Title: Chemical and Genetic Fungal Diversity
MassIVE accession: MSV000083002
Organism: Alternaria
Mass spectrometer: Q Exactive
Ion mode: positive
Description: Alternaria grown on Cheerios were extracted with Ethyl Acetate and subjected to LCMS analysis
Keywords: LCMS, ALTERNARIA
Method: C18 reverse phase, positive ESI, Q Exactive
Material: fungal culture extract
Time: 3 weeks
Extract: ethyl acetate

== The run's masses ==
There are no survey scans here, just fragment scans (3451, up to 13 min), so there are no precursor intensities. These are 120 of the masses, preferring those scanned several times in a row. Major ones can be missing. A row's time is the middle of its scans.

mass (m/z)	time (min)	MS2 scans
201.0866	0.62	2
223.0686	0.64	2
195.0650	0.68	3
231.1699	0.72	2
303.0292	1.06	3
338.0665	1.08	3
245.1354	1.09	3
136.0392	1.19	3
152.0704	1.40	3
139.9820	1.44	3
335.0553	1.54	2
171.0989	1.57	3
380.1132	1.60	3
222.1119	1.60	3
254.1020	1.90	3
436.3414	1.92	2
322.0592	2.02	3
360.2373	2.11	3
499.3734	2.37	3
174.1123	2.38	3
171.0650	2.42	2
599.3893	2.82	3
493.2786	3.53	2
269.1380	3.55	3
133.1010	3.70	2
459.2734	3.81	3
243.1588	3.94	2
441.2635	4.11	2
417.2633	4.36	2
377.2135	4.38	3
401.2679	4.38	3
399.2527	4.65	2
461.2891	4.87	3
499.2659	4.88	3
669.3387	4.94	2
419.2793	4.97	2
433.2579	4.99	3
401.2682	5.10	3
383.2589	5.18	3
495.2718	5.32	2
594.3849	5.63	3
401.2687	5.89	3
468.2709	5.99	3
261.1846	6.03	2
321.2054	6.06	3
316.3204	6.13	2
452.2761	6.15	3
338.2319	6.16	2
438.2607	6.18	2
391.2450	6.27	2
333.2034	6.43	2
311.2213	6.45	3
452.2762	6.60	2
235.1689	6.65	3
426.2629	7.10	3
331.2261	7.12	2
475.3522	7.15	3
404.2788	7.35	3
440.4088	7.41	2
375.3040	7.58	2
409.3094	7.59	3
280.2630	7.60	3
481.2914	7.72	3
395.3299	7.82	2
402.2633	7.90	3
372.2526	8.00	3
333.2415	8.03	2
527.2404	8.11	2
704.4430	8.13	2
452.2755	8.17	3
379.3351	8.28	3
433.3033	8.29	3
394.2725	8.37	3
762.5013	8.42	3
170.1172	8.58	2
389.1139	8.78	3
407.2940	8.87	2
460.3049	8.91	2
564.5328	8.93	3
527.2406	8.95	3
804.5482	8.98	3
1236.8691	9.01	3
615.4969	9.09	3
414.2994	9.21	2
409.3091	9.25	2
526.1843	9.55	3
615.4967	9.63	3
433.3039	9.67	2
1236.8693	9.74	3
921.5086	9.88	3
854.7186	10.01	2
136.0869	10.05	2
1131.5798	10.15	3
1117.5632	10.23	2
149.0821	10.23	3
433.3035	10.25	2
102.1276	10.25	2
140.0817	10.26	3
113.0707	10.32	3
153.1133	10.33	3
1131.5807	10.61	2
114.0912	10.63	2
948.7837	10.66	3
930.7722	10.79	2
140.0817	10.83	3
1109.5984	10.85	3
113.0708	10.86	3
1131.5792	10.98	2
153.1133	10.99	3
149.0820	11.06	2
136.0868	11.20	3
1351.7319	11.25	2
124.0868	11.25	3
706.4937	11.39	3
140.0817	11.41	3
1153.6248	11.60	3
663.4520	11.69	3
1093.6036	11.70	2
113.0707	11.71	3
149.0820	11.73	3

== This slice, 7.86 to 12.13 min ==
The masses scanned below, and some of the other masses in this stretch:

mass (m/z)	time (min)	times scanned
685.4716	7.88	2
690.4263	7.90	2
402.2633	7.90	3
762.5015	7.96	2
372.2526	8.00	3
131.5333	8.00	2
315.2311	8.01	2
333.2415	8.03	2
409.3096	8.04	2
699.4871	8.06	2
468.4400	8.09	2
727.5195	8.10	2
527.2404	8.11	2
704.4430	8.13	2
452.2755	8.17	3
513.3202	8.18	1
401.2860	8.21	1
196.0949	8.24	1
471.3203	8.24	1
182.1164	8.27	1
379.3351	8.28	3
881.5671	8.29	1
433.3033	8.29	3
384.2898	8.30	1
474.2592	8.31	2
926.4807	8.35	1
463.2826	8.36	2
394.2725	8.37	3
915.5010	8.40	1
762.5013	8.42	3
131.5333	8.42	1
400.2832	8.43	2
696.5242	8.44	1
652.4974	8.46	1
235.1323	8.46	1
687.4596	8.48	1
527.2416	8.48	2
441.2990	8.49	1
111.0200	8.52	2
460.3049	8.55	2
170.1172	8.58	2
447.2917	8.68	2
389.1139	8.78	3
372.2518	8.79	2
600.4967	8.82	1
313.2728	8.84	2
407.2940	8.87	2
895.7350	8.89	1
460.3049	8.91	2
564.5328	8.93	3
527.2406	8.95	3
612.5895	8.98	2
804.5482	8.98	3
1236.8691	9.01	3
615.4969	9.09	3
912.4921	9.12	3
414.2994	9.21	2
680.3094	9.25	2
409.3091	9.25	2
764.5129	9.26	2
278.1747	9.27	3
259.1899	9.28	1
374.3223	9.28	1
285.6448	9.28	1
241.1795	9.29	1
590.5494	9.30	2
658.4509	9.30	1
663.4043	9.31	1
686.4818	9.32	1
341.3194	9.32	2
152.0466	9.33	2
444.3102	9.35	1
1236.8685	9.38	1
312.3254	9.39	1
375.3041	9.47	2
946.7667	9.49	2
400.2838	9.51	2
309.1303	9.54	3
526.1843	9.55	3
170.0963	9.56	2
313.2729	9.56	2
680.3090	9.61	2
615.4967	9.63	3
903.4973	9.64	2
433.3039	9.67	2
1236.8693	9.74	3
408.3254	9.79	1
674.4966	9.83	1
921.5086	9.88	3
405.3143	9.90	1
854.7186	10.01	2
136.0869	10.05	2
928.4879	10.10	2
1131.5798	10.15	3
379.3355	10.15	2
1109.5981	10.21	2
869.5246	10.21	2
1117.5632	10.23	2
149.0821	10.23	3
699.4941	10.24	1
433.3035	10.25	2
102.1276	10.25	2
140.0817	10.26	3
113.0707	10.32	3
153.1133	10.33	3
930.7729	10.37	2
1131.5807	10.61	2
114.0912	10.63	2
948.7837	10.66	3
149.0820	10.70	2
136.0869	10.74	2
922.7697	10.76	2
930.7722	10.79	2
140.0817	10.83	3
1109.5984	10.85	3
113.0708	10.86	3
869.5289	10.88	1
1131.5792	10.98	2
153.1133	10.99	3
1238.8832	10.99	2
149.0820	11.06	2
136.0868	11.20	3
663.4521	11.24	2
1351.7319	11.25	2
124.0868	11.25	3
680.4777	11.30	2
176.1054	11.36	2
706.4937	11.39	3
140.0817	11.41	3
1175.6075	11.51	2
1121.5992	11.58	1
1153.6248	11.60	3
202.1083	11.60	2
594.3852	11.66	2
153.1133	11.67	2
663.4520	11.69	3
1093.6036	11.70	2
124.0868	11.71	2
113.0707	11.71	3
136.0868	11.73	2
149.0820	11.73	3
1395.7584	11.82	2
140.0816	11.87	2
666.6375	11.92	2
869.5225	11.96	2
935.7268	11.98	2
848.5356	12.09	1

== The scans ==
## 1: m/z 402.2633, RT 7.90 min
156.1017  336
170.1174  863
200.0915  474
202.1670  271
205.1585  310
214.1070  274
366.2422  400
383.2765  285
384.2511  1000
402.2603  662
Neutral losses: 2 H2O to 366.2422. Low-mass fragments fit 170.1174 C9H16NO2+, 156.1017 C8H14NO2+. No confident formula. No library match.

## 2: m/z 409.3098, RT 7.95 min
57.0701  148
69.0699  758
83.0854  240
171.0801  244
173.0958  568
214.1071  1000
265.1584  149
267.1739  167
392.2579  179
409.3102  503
Ion formula probably C28H41O2+. A better scan would help confirm this.
Peaks:
m/z 57.0701 C4H9+
m/z 69.0699 C5H9+
m/z 83.0854 C6H11+
m/z 171.0801 C12H11O+
m/z 173.0958 C12H13O+
m/z 265.1584 C19H21O+
m/z 267.1739 C19H23O+
m/z 409.3102 C28H41O2+ precursor

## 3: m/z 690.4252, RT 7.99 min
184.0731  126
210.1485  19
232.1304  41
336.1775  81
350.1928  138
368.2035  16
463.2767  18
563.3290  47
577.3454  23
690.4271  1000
No confident formula. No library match.

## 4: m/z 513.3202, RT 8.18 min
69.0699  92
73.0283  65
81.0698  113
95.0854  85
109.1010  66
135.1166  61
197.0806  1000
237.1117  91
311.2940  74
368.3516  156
Formula only (level 4): ion C31H45O6+; adduct uncertain.
Peaks:
m/z 69.0699 C5H9+
m/z 73.0283 C3H5O2+
m/z 81.0698 C6H9+
m/z 95.0854 C7H11+
m/z 109.1010 C8H13+
m/z 135.1166 C10H15+
m/z 197.0806 C10H13O4+
m/z 237.1117 C13H17O4+
m/z 311.2940 C20H39O2+

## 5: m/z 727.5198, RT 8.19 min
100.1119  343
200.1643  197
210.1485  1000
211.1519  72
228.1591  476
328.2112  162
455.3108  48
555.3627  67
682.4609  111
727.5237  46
Ion formula probably C38H71N4O9+.
Peaks:
m/z 100.1119 C6H14N+
m/z 200.1643 C11H22NO2+
m/z 210.1485 C12H20NO2+
m/z 228.1591 C12H22NO3+
m/z 328.2112 C17H30NO5+
m/z 455.3108 C24H43N2O6+
m/z 555.3627 C29H51N2O8+
m/z 682.4609 C36H64N3O9+
m/z 727.5237 C38H71N4O9+ precursor

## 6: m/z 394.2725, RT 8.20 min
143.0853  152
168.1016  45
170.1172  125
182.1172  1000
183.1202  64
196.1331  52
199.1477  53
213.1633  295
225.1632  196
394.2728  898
Ion formula probably C26H36NO2+.
Peaks:
m/z 143.0853 C11H11+
m/z 168.1016 C9H14NO2+
m/z 170.1172 C9H16NO2+
m/z 182.1172 C10H16NO2+
m/z 196.1331 C11H18NO2+
m/z 199.1477 C15H19+
m/z 213.1633 C16H21+
m/z 225.1632 C17H21+
m/z 394.2728 C26H36NO2+ precursor

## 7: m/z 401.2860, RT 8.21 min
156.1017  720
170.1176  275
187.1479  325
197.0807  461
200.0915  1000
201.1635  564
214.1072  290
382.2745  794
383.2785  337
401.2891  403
Ion formula probably C18H37N6O4+. This spectrum alone may not be enough to confirm it.
Peaks:
m/z 156.1017 C8H14NO2+
m/z 170.1176 C9H16NO2+
m/z 187.1479 C14H19+
m/z 197.0807 C10H13O4+
m/z 200.0915 C9H14NO4+
m/z 214.1072 C10H16NO4+
m/z 401.2891 C18H37N6O4+ precursor

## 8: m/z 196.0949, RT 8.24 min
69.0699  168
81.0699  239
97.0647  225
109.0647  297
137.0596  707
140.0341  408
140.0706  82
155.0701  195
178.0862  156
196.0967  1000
C10H14NO3+; most likely C10H13NO3 as [M+H]+. No structure assigned.
Peaks:
m/z 69.0699 C5H9+
m/z 81.0699 C6H9+
m/z 97.0647 C6H9O+
m/z 109.0647 C7H9O+
m/z 137.0596 C8H9O2+
m/z 140.0341 C6H6NO3+
m/z 140.0706 C7H10NO2+
m/z 155.0701 C8H11O3+
m/z 178.0862 C10H12NO2+
m/z 196.0967 C10H14NO3+ precursor

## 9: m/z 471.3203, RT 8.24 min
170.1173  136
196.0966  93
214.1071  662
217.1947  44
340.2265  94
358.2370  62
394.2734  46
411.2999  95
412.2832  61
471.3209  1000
Ion formula probably C28H43N2O4+. This ion alone may not settle the call.
Peaks:
m/z 170.1173 C9H16NO2+
m/z 196.0966 C10H14NO3+
m/z 214.1071 C10H16NO4+
m/z 217.1947 C16H25+
m/z 340.2265 C22H30NO2+
m/z 358.2370 C22H32NO3+
m/z 394.2734 C26H36NO2+
m/z 411.2999 C26H39N2O2+
m/z 412.2832 C26H38NO3+
m/z 471.3209 C28H43N2O4+ precursor

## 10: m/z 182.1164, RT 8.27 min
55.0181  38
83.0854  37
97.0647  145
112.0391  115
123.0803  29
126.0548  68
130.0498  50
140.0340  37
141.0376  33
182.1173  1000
Ion formula C10H16NO2+; adduct and structure open.
Peaks:
m/z 55.0181 C3H3O+
m/z 83.0854 C6H11+
m/z 97.0647 C6H9O+
m/z 112.0391 C5H6NO2+
m/z 123.0803 C8H11O+
m/z 126.0548 C6H8NO2+
m/z 182.1173 C10H16NO2+ precursor

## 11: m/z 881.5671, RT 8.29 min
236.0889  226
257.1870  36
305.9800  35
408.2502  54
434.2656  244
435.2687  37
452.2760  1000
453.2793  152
Tentatively Antibiotic PF 1052, CCC(C)C1C(=O)C(=C(O)C2C3C(C)CC(C)CC3C=CC2C2(C)OC2C)C(=O)N1C or a related isomer (C26H39NO4, [2M+Na]+). This ion alone may not settle the call.
Peaks:
m/z 236.0889 C10H15NNaO4+
m/z 408.2502 C24H35NNaO3+
m/z 434.2656 C26H37NNaO3+
m/z 452.2760 C26H39NNaO4+

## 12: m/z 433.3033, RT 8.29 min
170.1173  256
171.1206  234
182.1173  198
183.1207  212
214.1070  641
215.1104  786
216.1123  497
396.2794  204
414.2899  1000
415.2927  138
Low-mass fragments fit 170.1173 C9H16NO2+. No confident formula. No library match.

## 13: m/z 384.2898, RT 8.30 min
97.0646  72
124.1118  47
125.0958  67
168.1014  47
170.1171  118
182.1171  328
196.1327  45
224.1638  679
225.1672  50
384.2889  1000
Formula candidates: C25H38NO2+ 0.77. Assuming C25H38NO2+: assigned product ions: 224.1638 C13H22NO2+, 196.1327 C11H18NO2+, 182.1171 C10H16NO2+, 170.1171 C9H16NO2+, 168.1014 C9H14NO2+, 125.0958 C8H13O+, 124.1118 C8H14N+, 97.0646 C6H9O+. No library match.

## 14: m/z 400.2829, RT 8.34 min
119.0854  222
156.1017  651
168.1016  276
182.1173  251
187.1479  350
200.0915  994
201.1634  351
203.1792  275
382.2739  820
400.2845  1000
C25H38NO3+; most likely C25H37NO3 as [M+H]+. No structure assigned.
Chance of each structure for C25H37NO3 [M+H]+:
CC=C(C)C1C(C)=CC2CCCC(C)C2C1C(=O)C1=C(O)C(C(C)C)N(C)C1=O (0.42)
CC=C(C)C1C(C)=CC2CCCC(C)C2C1C(O)=C1C(=O)NC(C(C)CC)C1=O (in silico) (0.04)
not listed (0.54)
Peaks:
m/z 119.0854 C9H11+
m/z 156.1017 C8H14NO2+
m/z 168.1016 C9H14NO2+
m/z 182.1173 C10H16NO2+
m/z 187.1479 C14H19+
m/z 201.1634 C15H21+
m/z 203.1792 C15H23+
m/z 382.2739 C25H36NO2+
m/z 400.2845 C25H38NO3+ precursor

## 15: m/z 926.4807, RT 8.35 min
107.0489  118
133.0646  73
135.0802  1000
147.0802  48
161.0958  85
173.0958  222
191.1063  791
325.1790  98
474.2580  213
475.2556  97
Tentatively CC(C)(c1ccc(OCC(O)COc2ccc(C(C)(C)c3ccc(OCC4CO4)cc3)cc2)cc1)c1ccc(OCC(O)COc2ccc(C(C)(C)c3ccc(OCC4CO4)cc3)cc2)cc1 (C57H64O10, [M+NH4]+). Likely class: Benzene and substituted derivatives.
Chance of each structure for C57H64O10 [M+NH4]+:
CC(C)(c1ccc(OCC(O)COc2ccc(C(C)(C)c3ccc(OCC4CO4)cc3)cc2)cc1)c1ccc(OCC(O)COc2ccc(C(C)(C)c3ccc(OCC4CO4)cc3)cc2)cc1 (0.65)
not listed (0.35)
Peaks:
m/z 107.0489 C7H7O+
m/z 133.0646 C9H9O+
m/z 135.0802 C9H11O+
m/z 147.0802 C10H11O+
m/z 161.0958 C11H13O+
m/z 173.0958 C12H13O+
m/z 191.1063 C12H15O2+
m/z 325.1790 C21H25O3+

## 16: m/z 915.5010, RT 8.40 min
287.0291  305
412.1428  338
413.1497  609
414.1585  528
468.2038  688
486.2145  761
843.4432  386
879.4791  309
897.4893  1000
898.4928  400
Neutral losses: H2O to 897.4893, 2 H2O to 879.4791. No confident formula. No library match.

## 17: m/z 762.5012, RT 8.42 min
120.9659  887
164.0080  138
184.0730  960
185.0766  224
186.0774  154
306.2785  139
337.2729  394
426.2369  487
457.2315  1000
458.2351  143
Ion formula probably C41H74NNaO8P+.
Peaks:
m/z 164.0080 C2H8NNaO4P+
m/z 306.2785 C20H36NO+
m/z 337.2729 C21H37O3+
m/z 426.2369 C20H38NNaO5P+
m/z 457.2315 C21H39NaO7P+

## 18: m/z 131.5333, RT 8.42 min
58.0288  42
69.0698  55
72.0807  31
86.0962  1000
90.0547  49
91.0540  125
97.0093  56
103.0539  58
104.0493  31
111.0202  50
No confident formula. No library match.

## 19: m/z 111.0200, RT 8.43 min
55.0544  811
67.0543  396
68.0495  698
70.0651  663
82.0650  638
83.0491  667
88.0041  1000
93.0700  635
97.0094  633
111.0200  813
No confident formula. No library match.

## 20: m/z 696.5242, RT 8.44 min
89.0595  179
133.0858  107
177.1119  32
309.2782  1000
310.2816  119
Tentatively CCCCCCCCC=CCCCCCCCC(=O)OCCOCCOCCOCCOCCOCCOCCOCCOCCO or a related isomer (C36H70O11, [M+NH4]+). Likely class: Fatty Acyls.
Peaks:
m/z 89.0595 C4H9O2+
m/z 133.0858 C6H13O3+
m/z 309.2782 C20H37O2+

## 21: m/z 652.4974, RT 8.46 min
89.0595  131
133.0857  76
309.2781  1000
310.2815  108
Tentatively CCCCCCCCC=CCCCCCCCC(=O)OCCOCCOCCOCCOCCOCCOCCOCCO or a related isomer (C34H66O10, [M+NH4]+). Likely class: Fatty Acyls.
Peaks:
m/z 309.2781 C20H37O2+

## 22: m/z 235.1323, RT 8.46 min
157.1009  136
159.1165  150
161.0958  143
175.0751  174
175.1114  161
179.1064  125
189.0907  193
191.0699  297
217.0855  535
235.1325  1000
Ion formula C14H19O3+; adduct and structure open. Likely class: Pyrans.
Chance of each structure for C14H18O3 [M+H]+:
Phomenin B, CC=C(C)C=C(C)c1cc(OC)c(C)c(=O)o1 (0.11)
CC=C(C)C=C(C)c1oc(=O)cc(OC)c1C (0.07)
not listed (0.82)
Peaks:
m/z 157.1009 C12H13+
m/z 159.1165 C12H15+
m/z 161.0958 C11H13O+
m/z 175.0751 C11H11O2+
m/z 175.1114 C12H15O+
m/z 179.1064 C11H15O2+
m/z 189.0907 C12H13O2+
m/z 191.0699 C11H11O3+
m/z 235.1325 C14H19O3+ precursor

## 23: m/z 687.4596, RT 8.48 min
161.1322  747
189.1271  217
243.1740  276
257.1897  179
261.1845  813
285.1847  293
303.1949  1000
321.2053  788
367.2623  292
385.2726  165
Formula candidates: C44H63O6+ 0.56. If right, neutral C44H62O6, [M+H]+. Assuming C44H63O6+: assigned ions: 385.2726 C25H37O3+, 367.2623 C25H35O2+, 321.2053 C19H29O4+, 303.1949 C19H27O3+, 285.1847 C19H25O2+, 261.1845 C17H25O2+, 257.1897 C18H25O+, 243.1740 C17H23O+, 189.1271 C13H17O+, 161.1322 C12H17+. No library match.

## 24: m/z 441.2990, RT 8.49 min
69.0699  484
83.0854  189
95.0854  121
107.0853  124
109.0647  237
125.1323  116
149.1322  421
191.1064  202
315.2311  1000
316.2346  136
C28H41O4+; most likely C28H40O4 as [M+H]+. No structure assigned.
Chance of each structure for C28H40O4 [M+H]+:
Jiangxienone, CC(C)C(C)C=CC(C)C1CCC2C(=CC(=O)OC3(C)CCC=CC3=O)C(=O)CCC21C (0.17)
not listed (0.83)
Peaks:
m/z 69.0699 C5H9+
m/z 83.0854 C6H11+
m/z 95.0854 C7H11+
m/z 107.0853 C8H11+
m/z 109.0647 C7H9O+
m/z 125.1323 C9H17+
m/z 149.1322 C11H17+
m/z 191.1064 C12H15O2+
m/z 315.2311 C21H31O2+

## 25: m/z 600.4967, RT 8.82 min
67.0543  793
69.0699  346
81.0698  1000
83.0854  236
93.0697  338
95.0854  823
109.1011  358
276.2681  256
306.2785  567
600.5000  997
Ion formula C38H66NO4+; adduct and structure open.
Peaks:
m/z 67.0543 C5H7+
m/z 69.0699 C5H9+
m/z 81.0698 C6H9+
m/z 83.0854 C6H11+
m/z 93.0697 C7H9+
m/z 95.0854 C7H11+
m/z 109.1011 C8H13+
m/z 276.2681 C19H34N+
m/z 306.2785 C20H36NO+
m/z 600.5000 C38H66NO4+ precursor

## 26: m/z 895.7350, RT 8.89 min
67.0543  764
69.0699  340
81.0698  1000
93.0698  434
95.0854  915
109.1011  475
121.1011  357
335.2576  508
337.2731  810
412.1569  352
Ion formula probably C55H100NaO7+.
Peaks:
m/z 67.0543 C5H7+
m/z 69.0699 C5H9+
m/z 81.0698 C6H9+
m/z 93.0698 C7H9+
m/z 95.0854 C7H11+
m/z 109.1011 C8H13+
m/z 335.2576 C21H35O3+
m/z 337.2731 C21H37O3+

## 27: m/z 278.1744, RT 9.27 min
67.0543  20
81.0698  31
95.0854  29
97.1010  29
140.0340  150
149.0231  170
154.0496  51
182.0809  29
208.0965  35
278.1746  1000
C16H24NO3+; most likely C16H23NO3 as [M+H]+. No structure assigned.
Chance of each structure for C16H23NO3 [M+H]+:
Cordypyridone B, C=CC1(C)CC(C)CC(C)C1c1c(O)ccn(O)c1=O (0.33)
CC1CC(C)C2c3c(ccn(O)c3=O)OC(C)C2(C)C1 (0.16)
C=CCC1CC(C)CC(C)C1c1c(O)ccn(O)c1=O (0.12)
Hypocrellutin A, CC1CC(C)C2c3c(ccn(O)c3=O)OC(C)(C1)C2C (0.10)
not listed (0.29)
Peaks:
m/z 67.0543 C5H7+
m/z 81.0698 C6H9+
m/z 95.0854 C7H11+
m/z 97.1010 C7H13+
m/z 140.0340 C6H6NO3+
m/z 149.0231 C8H5O3+
m/z 154.0496 C7H8NO3+
m/z 182.0809 C9H12NO3+
m/z 208.0965 C11H14NO3+
m/z 278.1746 C16H24NO3+ precursor

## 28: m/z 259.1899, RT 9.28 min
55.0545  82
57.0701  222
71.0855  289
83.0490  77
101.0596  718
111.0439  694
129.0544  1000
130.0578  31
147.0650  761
[M+H]+ of C14H26O4; probably Mono(2-ethylhexyl) adipate, CCCCC(CC)COC(=O)CCCCC(=O)O or a near isomer. Likely class: Fatty Acyls.
Chance of each structure for C14H26O4 [M+H]+:
Mono(2-ethylhexyl) adipate, CCCCC(CC)COC(=O)CCCCC(=O)O (0.40)
Diisobutyl adipate, CC(C)COC(=O)CCCCC(=O)OCC(C)C (0.04)
not listed (0.56)
Peaks:
m/z 55.0545 C4H7+
m/z 57.0701 C4H9+
m/z 71.0855 C5H11+
m/z 83.0490 C5H7O+
m/z 101.0596 C5H9O2+
m/z 111.0439 C6H7O2+
m/z 129.0544 C6H9O3+
m/z 147.0650 C6H11O4+

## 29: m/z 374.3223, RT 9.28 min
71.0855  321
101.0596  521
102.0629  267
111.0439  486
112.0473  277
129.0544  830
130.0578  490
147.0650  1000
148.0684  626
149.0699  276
Low-mass fragments fit 147.0650 C6H11O4+, 129.0544 C6H9O3+, 111.0439 C6H7O2+, 101.0596 C5H9O2+, 71.0855 C5H11+. No confident formula. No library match.

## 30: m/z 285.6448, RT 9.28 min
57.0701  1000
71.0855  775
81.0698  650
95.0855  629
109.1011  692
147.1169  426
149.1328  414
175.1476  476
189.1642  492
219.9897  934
Low-mass fragments fit 81.0698 C6H9+, 71.0855 C5H11+, 57.0701 C4H9+. No confident formula. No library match.

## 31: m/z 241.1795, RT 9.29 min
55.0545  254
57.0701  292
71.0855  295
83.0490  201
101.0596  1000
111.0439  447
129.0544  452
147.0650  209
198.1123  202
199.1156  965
Tentatively Mono(2-ethylhexyl) adipate, CCCCC(CC)COC(=O)CCCCC(=O)O or a related isomer (C14H26O4, [M+H-H2O]+).
Peaks:
m/z 55.0545 C4H7+
m/z 57.0701 C4H9+
m/z 71.0855 C5H11+
m/z 83.0490 C5H7O+
m/z 101.0596 C5H9O2+
m/z 111.0439 C6H7O2+
m/z 129.0544 C6H9O3+

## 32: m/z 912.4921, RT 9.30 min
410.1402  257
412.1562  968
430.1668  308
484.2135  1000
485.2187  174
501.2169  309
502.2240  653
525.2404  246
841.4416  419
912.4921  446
No confident formula. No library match.

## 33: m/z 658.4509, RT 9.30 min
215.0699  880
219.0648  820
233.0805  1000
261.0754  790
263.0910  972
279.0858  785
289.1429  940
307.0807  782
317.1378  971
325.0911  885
Ion formula probably C35H64NO10+.
Peaks:
m/z 215.0699 C13H11O3+
m/z 219.0648 C12H11O4+
m/z 233.0805 C13H13O4+
m/z 261.0754 C14H13O5+
m/z 263.0910 C14H15O5+
m/z 279.0858 C14H15O6+
m/z 289.1429 C17H21O4+
m/z 307.0807 C15H15O7+
m/z 317.1378 C18H21O5+
m/z 325.0911 C15H17O8+

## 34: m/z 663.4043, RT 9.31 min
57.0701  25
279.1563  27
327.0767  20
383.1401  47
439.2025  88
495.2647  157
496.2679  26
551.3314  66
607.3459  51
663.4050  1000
Low-mass fragments fit 57.0701 C4H9+. No confident formula. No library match.

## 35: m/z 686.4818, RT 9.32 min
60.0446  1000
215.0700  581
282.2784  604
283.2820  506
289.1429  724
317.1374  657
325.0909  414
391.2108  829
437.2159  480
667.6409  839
Low-mass fragments fit 60.0446 C2H6NO+. No confident formula. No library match.

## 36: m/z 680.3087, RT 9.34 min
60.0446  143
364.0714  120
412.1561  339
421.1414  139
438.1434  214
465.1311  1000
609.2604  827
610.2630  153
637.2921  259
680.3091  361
Low-mass fragments fit 60.0446 C2H6NO+. No confident formula. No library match.

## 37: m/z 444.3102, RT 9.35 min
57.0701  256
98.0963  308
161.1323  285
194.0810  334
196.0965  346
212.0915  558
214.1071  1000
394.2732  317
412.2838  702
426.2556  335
C27H42NO4+; most likely C27H41NO4 as [M+H]+. No structure assigned.
Peaks:
m/z 57.0701 C4H9+
m/z 98.0963 C6H12N+
m/z 161.1323 C12H17+
m/z 194.0810 C10H12NO3+
m/z 196.0965 C10H14NO3+
m/z 212.0915 C10H14NO4+
m/z 214.1071 C10H16NO4+
m/z 394.2732 C26H36NO2+
m/z 412.2838 C26H38NO3+

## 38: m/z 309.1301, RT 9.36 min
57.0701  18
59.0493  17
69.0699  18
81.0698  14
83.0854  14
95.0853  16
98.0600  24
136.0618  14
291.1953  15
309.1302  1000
C14H22NaO6+; most likely C14H22O6 as [M+Na]+. No structure assigned. A better scan would help confirm this.
Peaks:
m/z 57.0701 C4H9+
m/z 59.0493 C3H7O+
m/z 69.0699 C5H9+
m/z 81.0698 C6H9+
m/z 83.0854 C6H11+
m/z 95.0853 C7H11+
m/z 309.1302 C14H22NaO6+ precursor

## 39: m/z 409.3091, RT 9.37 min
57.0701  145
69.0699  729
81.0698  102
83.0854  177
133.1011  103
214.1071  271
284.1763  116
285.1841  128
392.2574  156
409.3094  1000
Ion formula probably C28H41O2+.
Peaks:
m/z 57.0701 C4H9+
m/z 69.0699 C5H9+
m/z 81.0698 C6H9+
m/z 83.0854 C6H11+
m/z 133.1011 C10H13+
m/z 284.1763 C19H24O2+•
m/z 285.1841 C19H25O2+
m/z 409.3094 C28H41O2+ precursor

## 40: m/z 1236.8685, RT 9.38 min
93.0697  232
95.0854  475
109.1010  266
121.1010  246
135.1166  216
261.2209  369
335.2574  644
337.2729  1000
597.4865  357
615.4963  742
Low-mass fragments fit 135.1166 C10H15+, 109.1010 C8H13+, 95.0854 C7H11+, 93.0697 C7H9+. No confident formula. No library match.

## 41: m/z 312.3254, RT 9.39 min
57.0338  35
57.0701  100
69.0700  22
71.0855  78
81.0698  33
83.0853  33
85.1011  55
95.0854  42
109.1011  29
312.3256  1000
C20H42NO+; most likely C20H41NO as [M+H]+. No structure assigned.
Peaks:
m/z 57.0338 C3H5O+
m/z 57.0701 C4H9+
m/z 69.0700 C5H9+
m/z 71.0855 C5H11+
m/z 81.0698 C6H9+
m/z 83.0853 C6H11+
m/z 85.1011 C6H13+
m/z 95.0854 C7H11+
m/z 109.1011 C8H13+
m/z 312.3256 C20H42NO+ precursor

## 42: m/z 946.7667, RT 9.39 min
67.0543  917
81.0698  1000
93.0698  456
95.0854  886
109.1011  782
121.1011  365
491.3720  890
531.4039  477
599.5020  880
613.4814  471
Ion formula probably C57H104NO9+.
Peaks:
m/z 67.0543 C5H7+
m/z 81.0698 C6H9+
m/z 93.0698 C7H9+
m/z 95.0854 C7H11+
m/z 109.1011 C8H13+
m/z 491.3720 C30H51O5+
m/z 531.4039 C33H55O5+
m/z 599.5020 C39H67O4+
m/z 613.4814 C39H65O5+

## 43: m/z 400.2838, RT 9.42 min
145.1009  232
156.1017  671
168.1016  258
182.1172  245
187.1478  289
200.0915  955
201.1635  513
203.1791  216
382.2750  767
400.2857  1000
C25H38NO3+; most likely C25H37NO3 as [M+H]+. No structure assigned.
Chance of each structure for C25H37NO3 [M+H]+:
CC=C(C)C1C(C)=CC2CCCC(C)C2C1C(=O)C1=C(O)C(C(C)C)N(C)C1=O (0.42)
CC=C(C)C1C(C)=CC2CCCC(C)C2C1C(O)=C1C(=O)NC(C(C)CC)C1=O (in silico) (0.04)
not listed (0.54)
Peaks:
m/z 145.1009 C11H13+
m/z 156.1017 C8H14NO2+
m/z 168.1016 C9H14NO2+
m/z 182.1172 C10H16NO2+
m/z 187.1478 C14H19+
m/z 201.1635 C15H21+
m/z 203.1791 C15H23+
m/z 400.2857 C25H38NO3+ precursor

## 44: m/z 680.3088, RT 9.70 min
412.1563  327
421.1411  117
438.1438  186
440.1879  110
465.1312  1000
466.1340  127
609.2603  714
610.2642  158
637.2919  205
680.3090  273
Best formula C36H38FN9O4 as [M+H]+; not identified further.
Peaks:
m/z 465.1312 C25H17N6O4+
m/z 609.2603 C34H34FN6O4+
m/z 680.3090 C36H39FN9O4+ precursor

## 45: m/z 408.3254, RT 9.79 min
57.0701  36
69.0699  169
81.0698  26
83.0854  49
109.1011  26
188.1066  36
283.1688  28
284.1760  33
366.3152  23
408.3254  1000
Ion formula probably C28H42NO+.
Peaks:
m/z 57.0701 C4H9+
m/z 69.0699 C5H9+
m/z 81.0698 C6H9+
m/z 83.0854 C6H11+
m/z 109.1011 C8H13+
m/z 188.1066 C12H14NO+
m/z 366.3152 C26H40N+
m/z 408.3254 C28H42NO+ precursor

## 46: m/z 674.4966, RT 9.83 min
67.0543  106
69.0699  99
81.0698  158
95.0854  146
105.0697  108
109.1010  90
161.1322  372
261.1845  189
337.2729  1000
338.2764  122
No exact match. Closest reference: DG 36:7 ([M+NH4]+ 628.4936), shifted by +46.0055 (+CH2O2). Ion C40H68NO7+, neutral C40H64O7. The link is tentative.
Peaks:
m/z 67.0543 C5H7+
m/z 69.0699 C5H9+
m/z 81.0698 C6H9+
m/z 95.0854 C7H11+
m/z 105.0697 C8H9+
m/z 109.1010 C8H13+
m/z 161.1322 C12H17+
m/z 261.1845 C17H25O2+
m/z 337.2729 C21H37O3+

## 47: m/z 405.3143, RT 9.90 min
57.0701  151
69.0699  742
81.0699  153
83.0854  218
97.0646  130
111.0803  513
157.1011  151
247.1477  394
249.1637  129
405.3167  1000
Ion formula probably C29H41O+. This ion alone may not settle the call.
Peaks:
m/z 57.0701 C4H9+
m/z 69.0699 C5H9+
m/z 81.0699 C6H9+
m/z 83.0854 C6H11+
m/z 97.0646 C6H9O+
m/z 111.0803 C7H11O+
m/z 157.1011 C12H13+
m/z 247.1477 C19H19+
m/z 249.1637 C19H21+
m/z 405.3167 C29H41O+ precursor

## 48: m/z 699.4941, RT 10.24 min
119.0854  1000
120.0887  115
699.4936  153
Ion formula C39H72O8P+; adduct and structure open. This ion alone may not settle the call.
Peaks:
m/z 119.0854 C9H11+
m/z 699.4936 C39H72O8P+ precursor

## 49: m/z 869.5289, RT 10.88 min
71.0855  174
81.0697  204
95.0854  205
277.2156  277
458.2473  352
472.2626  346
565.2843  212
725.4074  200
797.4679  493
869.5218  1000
Low-mass fragments fit 95.0854 C7H11+, 81.0697 C6H9+, 71.0855 C5H11+. No confident formula. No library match.

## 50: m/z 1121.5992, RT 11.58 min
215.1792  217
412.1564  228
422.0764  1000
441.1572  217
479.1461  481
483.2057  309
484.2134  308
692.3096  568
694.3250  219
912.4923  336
No confident formula. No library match.

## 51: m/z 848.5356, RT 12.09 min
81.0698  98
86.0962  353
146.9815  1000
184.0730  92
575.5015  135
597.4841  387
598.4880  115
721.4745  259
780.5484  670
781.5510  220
Low-mass fragments fit 86.0962 C5H12N+, 81.0698 C6H9+. No confident formula. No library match.

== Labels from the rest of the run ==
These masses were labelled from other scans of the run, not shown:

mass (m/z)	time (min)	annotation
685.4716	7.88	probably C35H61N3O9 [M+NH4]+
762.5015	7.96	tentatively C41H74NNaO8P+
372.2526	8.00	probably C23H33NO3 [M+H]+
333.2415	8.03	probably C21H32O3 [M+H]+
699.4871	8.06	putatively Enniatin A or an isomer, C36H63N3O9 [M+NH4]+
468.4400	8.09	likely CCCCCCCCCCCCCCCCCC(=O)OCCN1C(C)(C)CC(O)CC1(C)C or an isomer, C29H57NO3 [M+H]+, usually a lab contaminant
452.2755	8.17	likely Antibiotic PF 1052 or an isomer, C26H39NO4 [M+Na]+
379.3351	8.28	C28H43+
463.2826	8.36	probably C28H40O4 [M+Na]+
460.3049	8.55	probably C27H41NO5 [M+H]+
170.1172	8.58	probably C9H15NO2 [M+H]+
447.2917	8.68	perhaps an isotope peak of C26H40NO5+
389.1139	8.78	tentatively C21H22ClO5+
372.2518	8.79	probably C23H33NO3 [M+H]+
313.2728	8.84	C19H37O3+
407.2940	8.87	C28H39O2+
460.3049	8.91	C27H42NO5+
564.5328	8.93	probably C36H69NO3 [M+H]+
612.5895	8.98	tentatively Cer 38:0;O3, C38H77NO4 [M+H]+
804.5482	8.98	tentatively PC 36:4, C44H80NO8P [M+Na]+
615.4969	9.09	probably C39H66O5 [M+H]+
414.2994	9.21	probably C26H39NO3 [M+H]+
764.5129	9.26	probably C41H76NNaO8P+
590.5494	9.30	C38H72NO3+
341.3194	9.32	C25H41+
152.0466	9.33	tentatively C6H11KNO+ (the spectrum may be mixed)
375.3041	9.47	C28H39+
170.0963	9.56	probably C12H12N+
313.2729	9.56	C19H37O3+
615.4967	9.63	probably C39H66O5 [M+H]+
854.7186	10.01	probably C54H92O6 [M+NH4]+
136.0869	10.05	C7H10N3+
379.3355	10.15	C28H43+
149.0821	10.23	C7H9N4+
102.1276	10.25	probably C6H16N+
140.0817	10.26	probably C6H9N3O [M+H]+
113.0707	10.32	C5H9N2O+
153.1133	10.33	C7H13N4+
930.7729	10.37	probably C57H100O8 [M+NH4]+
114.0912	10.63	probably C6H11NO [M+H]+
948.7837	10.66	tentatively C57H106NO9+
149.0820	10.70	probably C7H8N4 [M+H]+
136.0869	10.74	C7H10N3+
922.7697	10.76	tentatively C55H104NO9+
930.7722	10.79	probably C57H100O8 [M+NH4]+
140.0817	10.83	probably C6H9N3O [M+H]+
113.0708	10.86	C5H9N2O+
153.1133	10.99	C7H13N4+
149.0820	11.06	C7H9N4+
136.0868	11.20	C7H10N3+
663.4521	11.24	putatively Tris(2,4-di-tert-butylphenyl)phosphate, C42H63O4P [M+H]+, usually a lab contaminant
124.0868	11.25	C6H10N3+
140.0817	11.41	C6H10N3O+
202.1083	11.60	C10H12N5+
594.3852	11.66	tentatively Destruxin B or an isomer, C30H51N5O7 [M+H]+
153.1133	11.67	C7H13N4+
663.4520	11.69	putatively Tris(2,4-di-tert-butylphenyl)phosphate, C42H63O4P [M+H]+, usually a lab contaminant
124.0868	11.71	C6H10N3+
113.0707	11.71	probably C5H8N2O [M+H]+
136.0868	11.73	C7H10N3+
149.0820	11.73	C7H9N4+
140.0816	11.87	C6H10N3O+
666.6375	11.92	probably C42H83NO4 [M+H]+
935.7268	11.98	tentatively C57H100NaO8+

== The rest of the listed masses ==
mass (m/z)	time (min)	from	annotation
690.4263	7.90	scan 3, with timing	probably [M+Na]+ of the molecule that gives 685.4716 (C35H61N3O9)
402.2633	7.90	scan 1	unknown
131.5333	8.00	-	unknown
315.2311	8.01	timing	probably [M+H-H2O]+ of the molecule that gives 333.2415 (C21H32O3)
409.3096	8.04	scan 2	tentatively C28H41O2+
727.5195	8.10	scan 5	tentatively C38H71N4O9+
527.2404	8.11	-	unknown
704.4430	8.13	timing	probably [M+Na]+ of the molecule that gives 699.4871 (putatively Enniatin A or an isomer)
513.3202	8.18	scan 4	C31H45O6+
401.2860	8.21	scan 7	tentatively C18H37N6O4+
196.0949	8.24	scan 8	probably C10H13NO3 [M+H]+
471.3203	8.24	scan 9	tentatively C28H43N2O4+
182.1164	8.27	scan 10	C10H16NO2+
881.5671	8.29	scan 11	tentatively Antibiotic PF 1052 or an isomer, C26H39NO4 [2M+Na]+
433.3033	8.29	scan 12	unknown
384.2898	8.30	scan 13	unknown
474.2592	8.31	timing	probably [M+2Na-H]+ of the molecule that gives 881.5671 (tentatively Antibiotic PF 1052 or an isomer)
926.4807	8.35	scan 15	tentatively CC(C)(c1ccc(OCC(O)COc2ccc(C(C)(C)c3ccc(OCC4CO4)cc3)cc2)cc1)c1ccc(OCC(O)COc2ccc(C(C)(C)c3ccc(OCC4CO4)cc3)cc2)cc1, C57H64O10 [M+NH4]+, usually a lab contaminant
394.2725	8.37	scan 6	tentatively C26H36NO2+
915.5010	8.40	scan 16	unknown
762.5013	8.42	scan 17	tentatively C41H74NNaO8P+
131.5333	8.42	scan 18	unknown
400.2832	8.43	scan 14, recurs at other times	probably C25H37NO3 [M+H]+ (perhaps background, or a peak's tail)
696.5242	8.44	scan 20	tentatively CCCCCCCCC=CCCCCCCCC(=O)OCCOCCOCCOCCOCCOCCOCCOCCOCCO or an isomer, C36H70O11 [M+NH4]+, usually a lab contaminant
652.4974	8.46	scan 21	tentatively CCCCCCCCC=CCCCCCCCC(=O)OCCOCCOCCOCCOCCOCCOCCOCCO or an isomer, C34H66O10 [M+NH4]+, usually a lab contaminant
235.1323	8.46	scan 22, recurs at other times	C14H19O3+ (perhaps background, or a peak's tail)
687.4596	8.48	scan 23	unknown
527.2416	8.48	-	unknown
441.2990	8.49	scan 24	probably C28H40O4 [M+H]+
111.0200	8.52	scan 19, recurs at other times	unknown (perhaps background, or a peak's tail)
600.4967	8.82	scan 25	C38H66NO4+
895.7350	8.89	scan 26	tentatively C55H100NaO7+
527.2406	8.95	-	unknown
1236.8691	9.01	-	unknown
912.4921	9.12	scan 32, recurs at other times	unknown (perhaps background, or a peak's tail)
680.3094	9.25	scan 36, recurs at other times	unknown (perhaps background, or a peak's tail)
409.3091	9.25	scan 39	tentatively C28H41O2+
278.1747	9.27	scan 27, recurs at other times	probably C16H23NO3 [M+H]+ (perhaps background, or a peak's tail)
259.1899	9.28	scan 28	likely Mono(2-ethylhexyl) adipate or an isomer, C14H26O4 [M+H]+, usually a lab contaminant
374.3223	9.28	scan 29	unknown
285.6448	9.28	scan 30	unknown
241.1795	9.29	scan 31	tentatively Mono(2-ethylhexyl) adipate or an isomer, C14H26O4 [M+H-H2O]+, usually a lab contaminant
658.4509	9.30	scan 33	tentatively C35H64NO10+
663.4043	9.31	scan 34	unknown
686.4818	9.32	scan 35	unknown
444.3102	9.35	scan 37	probably C27H41NO4 [M+H]+
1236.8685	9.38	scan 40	unknown
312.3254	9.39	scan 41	probably C20H41NO [M+H]+
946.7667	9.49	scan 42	tentatively C57H104NO9+
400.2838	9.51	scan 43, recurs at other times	probably C25H37NO3 [M+H]+ (perhaps background, or a peak's tail)
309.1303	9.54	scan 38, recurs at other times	probably C14H22O6 [M+Na]+ (perhaps background, or a peak's tail)
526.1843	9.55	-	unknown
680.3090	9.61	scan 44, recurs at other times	probably C36H38FN9O4 [M+H]+ (perhaps background, or a peak's tail)
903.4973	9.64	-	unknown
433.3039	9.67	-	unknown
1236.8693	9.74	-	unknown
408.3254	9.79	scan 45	tentatively C28H42NO+
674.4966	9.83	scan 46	probably C40H64O7 [M+NH4]+
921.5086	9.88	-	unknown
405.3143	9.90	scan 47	tentatively C29H41O+
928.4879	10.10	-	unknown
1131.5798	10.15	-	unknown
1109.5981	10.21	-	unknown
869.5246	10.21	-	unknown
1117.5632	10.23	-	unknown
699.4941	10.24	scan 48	probably C39H72O8P+
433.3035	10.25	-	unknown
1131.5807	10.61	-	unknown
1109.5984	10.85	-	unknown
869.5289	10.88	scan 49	unknown
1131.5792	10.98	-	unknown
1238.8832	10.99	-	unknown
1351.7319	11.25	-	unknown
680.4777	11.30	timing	probably [M+NH4]+ of the molecule that gives 663.4521 (putatively Tris(2,4-di-tert-butylphenyl)phosphate), usually a lab contaminant
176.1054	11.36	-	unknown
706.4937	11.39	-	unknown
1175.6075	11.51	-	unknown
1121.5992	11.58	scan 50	unknown
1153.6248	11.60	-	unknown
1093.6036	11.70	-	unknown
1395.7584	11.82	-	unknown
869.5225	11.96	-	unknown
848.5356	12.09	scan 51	unknown

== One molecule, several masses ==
- At 7.88 min, 2 masses probably come from one molecule, C35H61N3O9: 685.4716 [M+NH4]+ and 690.4263 [M+Na]+.
- At 8.03 min, 2 masses probably come from one molecule, C21H32O3: 333.2415 [M+H]+ and 315.2311 [M+H-H2O]+.
- At 8.06 min, 2 masses probably come from one molecule, putatively Enniatin A or an isomer (C36H63N3O9): 699.4871 [M+NH4]+ and 704.4430 [M+Na]+.
- At 8.29 min, 2 masses probably come from one molecule, tentatively Antibiotic PF 1052 or an isomer (C26H39NO4): 881.5671 [2M+Na]+ and 474.2592 [M+2Na-H]+.
- At 11.24 min, 2 masses probably come from one molecule, putatively Tris(2,4-di-tert-butylphenyl)phosphate (C42H63O4P), usually a lab contaminant: 663.4521 [M+H]+ and 680.4777 [M+NH4]+.